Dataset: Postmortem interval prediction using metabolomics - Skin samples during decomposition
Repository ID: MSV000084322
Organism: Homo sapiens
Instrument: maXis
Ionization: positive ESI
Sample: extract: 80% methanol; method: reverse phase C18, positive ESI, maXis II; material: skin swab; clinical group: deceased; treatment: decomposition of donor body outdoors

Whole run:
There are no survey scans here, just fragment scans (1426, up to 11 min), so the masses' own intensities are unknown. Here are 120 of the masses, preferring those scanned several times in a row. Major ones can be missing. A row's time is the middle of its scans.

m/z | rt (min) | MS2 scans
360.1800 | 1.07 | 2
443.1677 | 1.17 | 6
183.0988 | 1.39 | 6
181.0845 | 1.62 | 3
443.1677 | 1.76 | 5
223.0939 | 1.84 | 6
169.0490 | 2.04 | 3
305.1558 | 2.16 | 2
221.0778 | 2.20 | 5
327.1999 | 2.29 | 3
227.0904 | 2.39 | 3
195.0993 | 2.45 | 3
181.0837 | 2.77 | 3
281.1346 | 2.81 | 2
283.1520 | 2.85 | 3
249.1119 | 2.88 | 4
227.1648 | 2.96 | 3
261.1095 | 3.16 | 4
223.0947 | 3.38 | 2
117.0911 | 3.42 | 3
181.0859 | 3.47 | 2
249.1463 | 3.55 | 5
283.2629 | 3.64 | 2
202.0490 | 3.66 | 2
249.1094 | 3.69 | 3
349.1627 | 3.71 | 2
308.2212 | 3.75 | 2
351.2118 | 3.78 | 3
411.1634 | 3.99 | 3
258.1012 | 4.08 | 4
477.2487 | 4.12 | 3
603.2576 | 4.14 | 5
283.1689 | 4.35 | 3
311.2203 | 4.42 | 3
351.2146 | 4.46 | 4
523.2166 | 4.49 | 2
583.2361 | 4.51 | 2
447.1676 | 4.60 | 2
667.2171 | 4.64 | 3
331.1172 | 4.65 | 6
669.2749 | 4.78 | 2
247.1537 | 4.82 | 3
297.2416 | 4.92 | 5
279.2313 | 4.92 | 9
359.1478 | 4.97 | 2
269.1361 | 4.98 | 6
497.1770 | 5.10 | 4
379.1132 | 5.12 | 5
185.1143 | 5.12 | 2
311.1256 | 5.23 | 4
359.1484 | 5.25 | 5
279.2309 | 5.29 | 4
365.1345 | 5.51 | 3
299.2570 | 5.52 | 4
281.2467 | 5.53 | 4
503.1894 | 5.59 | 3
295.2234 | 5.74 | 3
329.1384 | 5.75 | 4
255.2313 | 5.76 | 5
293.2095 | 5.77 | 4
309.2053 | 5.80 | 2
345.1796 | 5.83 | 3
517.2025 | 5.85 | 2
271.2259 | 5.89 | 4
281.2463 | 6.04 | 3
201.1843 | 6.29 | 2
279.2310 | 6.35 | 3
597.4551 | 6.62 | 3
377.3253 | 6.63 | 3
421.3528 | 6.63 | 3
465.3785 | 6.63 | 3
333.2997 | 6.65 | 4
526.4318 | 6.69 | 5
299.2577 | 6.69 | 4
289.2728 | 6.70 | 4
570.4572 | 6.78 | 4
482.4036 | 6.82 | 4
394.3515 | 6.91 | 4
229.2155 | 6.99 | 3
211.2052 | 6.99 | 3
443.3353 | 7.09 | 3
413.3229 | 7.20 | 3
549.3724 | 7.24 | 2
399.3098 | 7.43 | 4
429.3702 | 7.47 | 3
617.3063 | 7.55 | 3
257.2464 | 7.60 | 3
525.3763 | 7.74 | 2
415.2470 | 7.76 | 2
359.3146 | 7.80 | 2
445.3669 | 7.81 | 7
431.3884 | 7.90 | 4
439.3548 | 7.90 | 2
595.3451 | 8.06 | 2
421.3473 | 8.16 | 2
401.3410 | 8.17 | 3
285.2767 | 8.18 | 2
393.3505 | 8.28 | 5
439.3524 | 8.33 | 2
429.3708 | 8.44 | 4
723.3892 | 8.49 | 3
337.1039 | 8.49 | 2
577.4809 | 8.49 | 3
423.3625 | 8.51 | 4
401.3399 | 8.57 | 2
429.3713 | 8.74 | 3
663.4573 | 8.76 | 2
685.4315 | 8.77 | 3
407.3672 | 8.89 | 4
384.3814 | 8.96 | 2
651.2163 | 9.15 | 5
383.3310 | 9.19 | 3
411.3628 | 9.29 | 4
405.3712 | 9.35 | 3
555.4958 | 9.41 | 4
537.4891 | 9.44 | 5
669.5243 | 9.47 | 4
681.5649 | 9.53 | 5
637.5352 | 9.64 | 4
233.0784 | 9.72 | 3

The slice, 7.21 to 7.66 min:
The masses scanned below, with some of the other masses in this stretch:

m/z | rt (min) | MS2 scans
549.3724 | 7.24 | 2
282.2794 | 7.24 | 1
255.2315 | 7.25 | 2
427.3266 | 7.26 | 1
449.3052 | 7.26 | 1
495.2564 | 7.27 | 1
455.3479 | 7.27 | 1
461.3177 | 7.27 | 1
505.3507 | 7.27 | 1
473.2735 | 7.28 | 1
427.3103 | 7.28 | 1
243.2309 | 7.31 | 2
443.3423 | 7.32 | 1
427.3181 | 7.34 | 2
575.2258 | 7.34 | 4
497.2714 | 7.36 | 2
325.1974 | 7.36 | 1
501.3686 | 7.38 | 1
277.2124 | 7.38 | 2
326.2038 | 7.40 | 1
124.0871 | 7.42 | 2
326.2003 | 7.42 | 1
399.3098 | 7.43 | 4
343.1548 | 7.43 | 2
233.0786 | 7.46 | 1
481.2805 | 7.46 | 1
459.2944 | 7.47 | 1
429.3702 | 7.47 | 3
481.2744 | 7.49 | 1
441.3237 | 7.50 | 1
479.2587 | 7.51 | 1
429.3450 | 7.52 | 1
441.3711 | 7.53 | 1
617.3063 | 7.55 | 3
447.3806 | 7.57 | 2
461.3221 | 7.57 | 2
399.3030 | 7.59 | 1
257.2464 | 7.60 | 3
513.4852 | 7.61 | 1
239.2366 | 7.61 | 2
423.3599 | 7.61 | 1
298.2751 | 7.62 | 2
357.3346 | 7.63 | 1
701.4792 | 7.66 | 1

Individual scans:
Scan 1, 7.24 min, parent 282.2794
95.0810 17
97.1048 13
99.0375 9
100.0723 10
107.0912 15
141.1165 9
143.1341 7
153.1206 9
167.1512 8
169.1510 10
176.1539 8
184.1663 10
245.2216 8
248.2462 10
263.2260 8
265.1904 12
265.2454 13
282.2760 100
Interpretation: Composition C18H36NO+; not identified further. This scan alone may not settle the call.

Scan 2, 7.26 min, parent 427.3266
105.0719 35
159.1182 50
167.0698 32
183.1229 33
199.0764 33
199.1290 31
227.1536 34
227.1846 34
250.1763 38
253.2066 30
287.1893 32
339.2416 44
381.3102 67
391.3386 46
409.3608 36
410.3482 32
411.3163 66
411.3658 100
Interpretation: Unassigned.

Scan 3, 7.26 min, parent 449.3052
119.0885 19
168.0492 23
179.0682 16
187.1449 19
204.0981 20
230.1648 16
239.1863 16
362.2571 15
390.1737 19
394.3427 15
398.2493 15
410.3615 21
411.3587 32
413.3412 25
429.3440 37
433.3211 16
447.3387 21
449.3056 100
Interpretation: Ion formula probably C28H42NaO3+. This ion alone may not settle the call. Much of the strong signal is not assigned to this ion.

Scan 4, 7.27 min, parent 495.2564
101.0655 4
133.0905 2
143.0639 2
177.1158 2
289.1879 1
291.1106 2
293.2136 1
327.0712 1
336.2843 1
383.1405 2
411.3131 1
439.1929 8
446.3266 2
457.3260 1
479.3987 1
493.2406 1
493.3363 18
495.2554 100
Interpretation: Precursor loses C4H8 to 439.1929.

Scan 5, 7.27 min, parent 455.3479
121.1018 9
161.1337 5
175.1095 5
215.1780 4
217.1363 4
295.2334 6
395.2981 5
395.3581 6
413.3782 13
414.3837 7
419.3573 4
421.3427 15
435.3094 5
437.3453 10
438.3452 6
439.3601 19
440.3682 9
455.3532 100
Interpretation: Ion formula probably C30H47O3+.

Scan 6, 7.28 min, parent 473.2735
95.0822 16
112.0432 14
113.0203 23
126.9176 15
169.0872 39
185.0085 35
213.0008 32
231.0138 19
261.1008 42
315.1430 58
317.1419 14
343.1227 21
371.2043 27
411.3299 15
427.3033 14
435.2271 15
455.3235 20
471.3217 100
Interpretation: Not annotated.

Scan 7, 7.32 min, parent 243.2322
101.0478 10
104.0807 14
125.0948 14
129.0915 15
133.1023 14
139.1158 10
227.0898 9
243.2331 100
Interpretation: Ion formula probably C15H31O2+. This scan alone may not settle the call.

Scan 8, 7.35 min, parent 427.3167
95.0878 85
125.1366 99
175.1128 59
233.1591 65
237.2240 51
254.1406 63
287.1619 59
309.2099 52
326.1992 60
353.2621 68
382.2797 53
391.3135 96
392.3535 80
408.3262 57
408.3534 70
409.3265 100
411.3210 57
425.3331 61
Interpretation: Ion formula probably C28H43O3+. This scan alone may not settle the call.

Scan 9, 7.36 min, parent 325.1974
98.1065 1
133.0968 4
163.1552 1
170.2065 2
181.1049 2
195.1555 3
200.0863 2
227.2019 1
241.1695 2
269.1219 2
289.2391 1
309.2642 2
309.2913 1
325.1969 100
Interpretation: Composition C16H30NaO5+; not identified further. This ion alone may not settle the call.

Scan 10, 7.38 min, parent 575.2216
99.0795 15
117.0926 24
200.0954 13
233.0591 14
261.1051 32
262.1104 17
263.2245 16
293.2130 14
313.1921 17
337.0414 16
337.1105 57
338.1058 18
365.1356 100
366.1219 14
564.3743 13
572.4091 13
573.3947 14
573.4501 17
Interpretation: Likely formula C31H36O9 ([M+Na]+, ion C31H36NaO9+). This scan alone may not settle the call. Estimated probability 0.73.
Peak formulas, by exact mass:
- 99.0795 C6H11O+
- 117.0926 C6H13O2+
- 293.2130 C18H29O3+
- 337.1105 C20H17O5+

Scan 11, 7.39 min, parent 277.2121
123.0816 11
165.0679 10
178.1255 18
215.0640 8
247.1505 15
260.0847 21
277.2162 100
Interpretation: Ion formula probably C18H29O2+. This scan alone may not settle the call.

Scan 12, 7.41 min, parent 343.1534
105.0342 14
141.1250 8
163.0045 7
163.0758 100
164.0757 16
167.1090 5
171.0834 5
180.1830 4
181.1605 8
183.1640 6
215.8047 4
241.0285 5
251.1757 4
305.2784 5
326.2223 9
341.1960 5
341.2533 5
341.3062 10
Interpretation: Likely Di(propylene glycol) dibenzoate, CC(COCC(C)OC(=O)c1ccccc1)OC(=O)c1ccccc1 or a close isomer (C20H22O5, [M+H]+). This scan alone may not settle the call. Estimated probability 0.70.
Structure candidates for C20H22O5 [M+H]+, most likely first:
- Di(propylene glycol) dibenzoate, CC(COCC(C)OC(=O)c1ccccc1)OC(=O)c1ccccc1 38%
- 3-(3-benzoyloxypropoxy)propyl benzoate, O=C(OCCCOCCCOC(=O)c1ccccc1)c1ccccc1 8%
- 2-(2-benzoyloxypropoxy)propyl benzoate, CC(COC(=O)c1ccccc1)OCC(C)OC(=O)c1ccccc1 7%
- other 47%
Peak formulas, by exact mass:
- 105.0342 C7H5O+
- 163.0758 C10H11O2+ loss of C10H12O3

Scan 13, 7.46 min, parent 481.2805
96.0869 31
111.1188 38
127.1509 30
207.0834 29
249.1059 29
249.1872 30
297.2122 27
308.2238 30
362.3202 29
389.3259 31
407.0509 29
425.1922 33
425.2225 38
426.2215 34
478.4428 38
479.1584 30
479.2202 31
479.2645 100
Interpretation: Ion formula probably C24H42NaO8+. This ion alone may not settle the call.

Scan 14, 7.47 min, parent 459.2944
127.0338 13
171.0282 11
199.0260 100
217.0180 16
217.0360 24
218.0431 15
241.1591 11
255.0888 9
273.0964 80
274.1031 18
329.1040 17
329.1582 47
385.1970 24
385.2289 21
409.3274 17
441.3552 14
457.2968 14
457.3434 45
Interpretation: Ion formula probably C24H43O8+. Estimated probability 0.57.
Structure candidates for C24H42O8 [M+H]+, most likely first:
- tetrakis(2-methylpropyl) butane-1,2,3,4-tetracarboxylate, CC(C)COC(=O)CC(C(=O)OCC(C)C)C(CC(=O)OCC(C)C)C(=O)OCC(C)C 4%
- tetrabutyl butane-1,2,3,4-tetracarboxylate, CCCCOC(=O)CC(C(=O)OCCCC)C(CC(=O)OCCCC)C(=O)OCCCC 4%
- tetratert-butyl butane-1,2,3,4-tetracarboxylate, CC(C)(C)OC(=O)CC(C(=O)OC(C)(C)C)C(CC(=O)OC(C)(C)C)C(=O)OC(C)(C)C 3%
- tetrabutyl butane-1,2,2,4-tetracarboxylate, CCCCOC(=O)CCC(CC(=O)OCCCC)(C(=O)OCCCC)C(=O)OCCCC 3%
- other 86%
Peak formulas, by exact mass:
- 171.0282 C7H7O5+
- 199.0260 C8H7O6+
- 217.0360 C8H9O7+
- 241.1591 C17H21O+
- 273.0964 C12H17O7+ loss of C12H26O
- 329.1582 C16H25O7+ loss of C8H18O

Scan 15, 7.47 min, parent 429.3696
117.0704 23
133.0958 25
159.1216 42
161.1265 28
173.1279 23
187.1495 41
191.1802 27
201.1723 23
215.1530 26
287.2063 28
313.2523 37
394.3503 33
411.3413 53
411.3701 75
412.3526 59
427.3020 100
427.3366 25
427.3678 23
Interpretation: Small ions: 133.0958 C5H13N2O2+, 117.0704 C9H9+.

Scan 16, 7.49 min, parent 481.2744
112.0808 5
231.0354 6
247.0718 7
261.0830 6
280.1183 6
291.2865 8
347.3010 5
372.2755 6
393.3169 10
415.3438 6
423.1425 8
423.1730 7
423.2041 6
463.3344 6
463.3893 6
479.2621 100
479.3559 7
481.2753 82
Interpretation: Ion formula probably C24H42NaO8+. This ion alone may not settle the call.

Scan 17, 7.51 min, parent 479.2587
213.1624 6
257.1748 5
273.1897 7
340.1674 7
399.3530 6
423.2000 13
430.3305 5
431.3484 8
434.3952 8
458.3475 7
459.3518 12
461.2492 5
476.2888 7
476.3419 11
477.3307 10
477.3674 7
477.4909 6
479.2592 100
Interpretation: Precursor loses H2O to 461.2492, C4H8 to 423.2000.

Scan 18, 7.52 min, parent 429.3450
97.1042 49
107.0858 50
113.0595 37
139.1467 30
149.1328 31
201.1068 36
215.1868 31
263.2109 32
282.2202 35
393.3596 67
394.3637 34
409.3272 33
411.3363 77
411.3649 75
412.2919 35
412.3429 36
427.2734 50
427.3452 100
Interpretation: Precursor loses H2O to 411.3363. Small ions: 139.1467 C10H19+.

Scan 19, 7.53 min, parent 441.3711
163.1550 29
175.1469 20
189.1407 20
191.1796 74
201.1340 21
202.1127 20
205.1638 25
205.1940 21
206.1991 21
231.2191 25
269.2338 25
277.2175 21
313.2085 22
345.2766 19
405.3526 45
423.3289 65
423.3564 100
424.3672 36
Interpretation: Ion formula probably C30H49O2+. Much of the strong signal is not assigned to this ion.

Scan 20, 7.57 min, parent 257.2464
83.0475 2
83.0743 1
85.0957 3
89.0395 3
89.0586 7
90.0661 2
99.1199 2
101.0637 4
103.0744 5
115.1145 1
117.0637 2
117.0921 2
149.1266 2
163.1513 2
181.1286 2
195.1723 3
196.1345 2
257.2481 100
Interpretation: Ion formula probably C16H33O2+.

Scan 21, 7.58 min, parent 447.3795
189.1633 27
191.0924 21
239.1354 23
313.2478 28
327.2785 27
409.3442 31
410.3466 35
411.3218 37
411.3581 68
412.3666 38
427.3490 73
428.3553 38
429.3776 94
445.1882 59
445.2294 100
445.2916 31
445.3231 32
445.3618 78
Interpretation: Ion formula probably C29H51O3+. This scan alone may not settle the call. Much of the strong signal is not assigned to this ion.

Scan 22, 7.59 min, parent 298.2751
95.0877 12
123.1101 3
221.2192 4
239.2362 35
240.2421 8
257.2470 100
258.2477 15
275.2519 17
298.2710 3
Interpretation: Composition C18H36NO2+; not identified further. This scan alone may not settle the call. Estimated probability 0.91.
Peak formulas, by exact mass:
- 239.2362 C16H31O+ loss of C2H5NO
- 257.2470 C16H33O2+ loss of C2H3N
- 298.2710 C18H36NO2+ precursor

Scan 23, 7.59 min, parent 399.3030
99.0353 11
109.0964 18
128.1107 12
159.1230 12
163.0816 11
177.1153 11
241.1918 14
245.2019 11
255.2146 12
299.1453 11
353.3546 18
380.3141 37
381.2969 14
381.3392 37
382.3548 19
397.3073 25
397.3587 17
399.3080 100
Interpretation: Precursor loses H2O to 381.2969.

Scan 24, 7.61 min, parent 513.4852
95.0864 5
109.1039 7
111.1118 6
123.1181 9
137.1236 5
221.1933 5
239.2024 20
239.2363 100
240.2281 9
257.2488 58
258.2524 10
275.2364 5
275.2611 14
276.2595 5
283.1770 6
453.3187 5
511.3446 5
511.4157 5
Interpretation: Ion formula probably C32H65O4+. Estimated probability 0.81.
Peak formulas, by exact mass:
- 95.0864 C7H11+
- 123.1181 C9H15+
- 239.2024 C15H27O2+
- 239.2363 C16H31O+
- 257.2488 C16H33O2+
- 275.2364 C19H31O+
- 275.2611 C16H35O3+

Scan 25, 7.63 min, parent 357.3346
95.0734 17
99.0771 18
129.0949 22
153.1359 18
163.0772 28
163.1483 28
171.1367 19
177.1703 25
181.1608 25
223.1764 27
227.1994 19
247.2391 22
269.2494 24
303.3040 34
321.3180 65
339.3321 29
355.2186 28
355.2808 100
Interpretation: Ion formula probably C22H45O3+. This scan alone may not settle the call. Much of the strong signal is not assigned to this ion.

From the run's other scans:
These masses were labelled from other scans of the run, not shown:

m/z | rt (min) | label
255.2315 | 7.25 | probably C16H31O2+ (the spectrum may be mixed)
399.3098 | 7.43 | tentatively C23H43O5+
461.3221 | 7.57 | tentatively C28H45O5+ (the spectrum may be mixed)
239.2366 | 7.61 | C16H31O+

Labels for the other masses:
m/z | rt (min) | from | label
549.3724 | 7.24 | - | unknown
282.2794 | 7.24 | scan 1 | probably C18H36NO+
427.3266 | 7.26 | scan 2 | unknown
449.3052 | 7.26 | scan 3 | tentatively C28H42NaO3+ (the spectrum may be mixed)
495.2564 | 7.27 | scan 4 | unknown
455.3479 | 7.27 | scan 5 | tentatively C30H47O3+
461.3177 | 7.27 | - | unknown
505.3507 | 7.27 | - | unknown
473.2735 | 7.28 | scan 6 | unknown
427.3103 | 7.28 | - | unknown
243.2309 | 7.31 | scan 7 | tentatively C15H31O2+
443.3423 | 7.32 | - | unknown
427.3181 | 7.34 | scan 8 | tentatively C28H43O3+
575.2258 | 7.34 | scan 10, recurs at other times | probably C31H36O9 [M+Na]+ (perhaps background, or a peak's tail)
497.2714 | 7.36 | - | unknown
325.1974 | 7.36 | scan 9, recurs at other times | probably C16H30NaO5+ (perhaps background, or a peak's tail)
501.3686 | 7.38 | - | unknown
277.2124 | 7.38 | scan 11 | tentatively C18H29O2+
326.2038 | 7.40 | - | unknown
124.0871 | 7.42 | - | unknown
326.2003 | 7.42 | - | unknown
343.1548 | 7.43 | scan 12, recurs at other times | likely Di(propylene glycol) dibenzoate or an isomer, C20H22O5 [M+H]+, usually a lab contaminant (perhaps background, or a peak's tail)
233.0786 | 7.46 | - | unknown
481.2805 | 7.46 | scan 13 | tentatively C24H42NaO8+
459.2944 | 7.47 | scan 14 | tentatively C24H43O8+
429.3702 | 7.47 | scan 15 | unknown
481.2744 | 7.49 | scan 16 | tentatively C24H42NaO8+
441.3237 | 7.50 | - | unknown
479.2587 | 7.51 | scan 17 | unknown
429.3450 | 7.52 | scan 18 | unknown
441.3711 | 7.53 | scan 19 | tentatively C30H49O2+ (the spectrum may be mixed)
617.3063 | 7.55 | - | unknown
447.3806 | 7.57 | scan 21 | tentatively C29H51O3+ (the spectrum may be mixed)
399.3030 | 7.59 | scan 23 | unknown
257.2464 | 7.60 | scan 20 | tentatively C16H33O2+
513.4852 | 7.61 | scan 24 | tentatively C32H65O4+
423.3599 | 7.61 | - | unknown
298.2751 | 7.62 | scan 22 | probably C18H36NO2+
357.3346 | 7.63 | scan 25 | tentatively C22H45O3+ (the spectrum may be mixed)
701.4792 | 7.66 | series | probably an ethoxylated polymer, one of a series 44.026 Da apart in neutral mass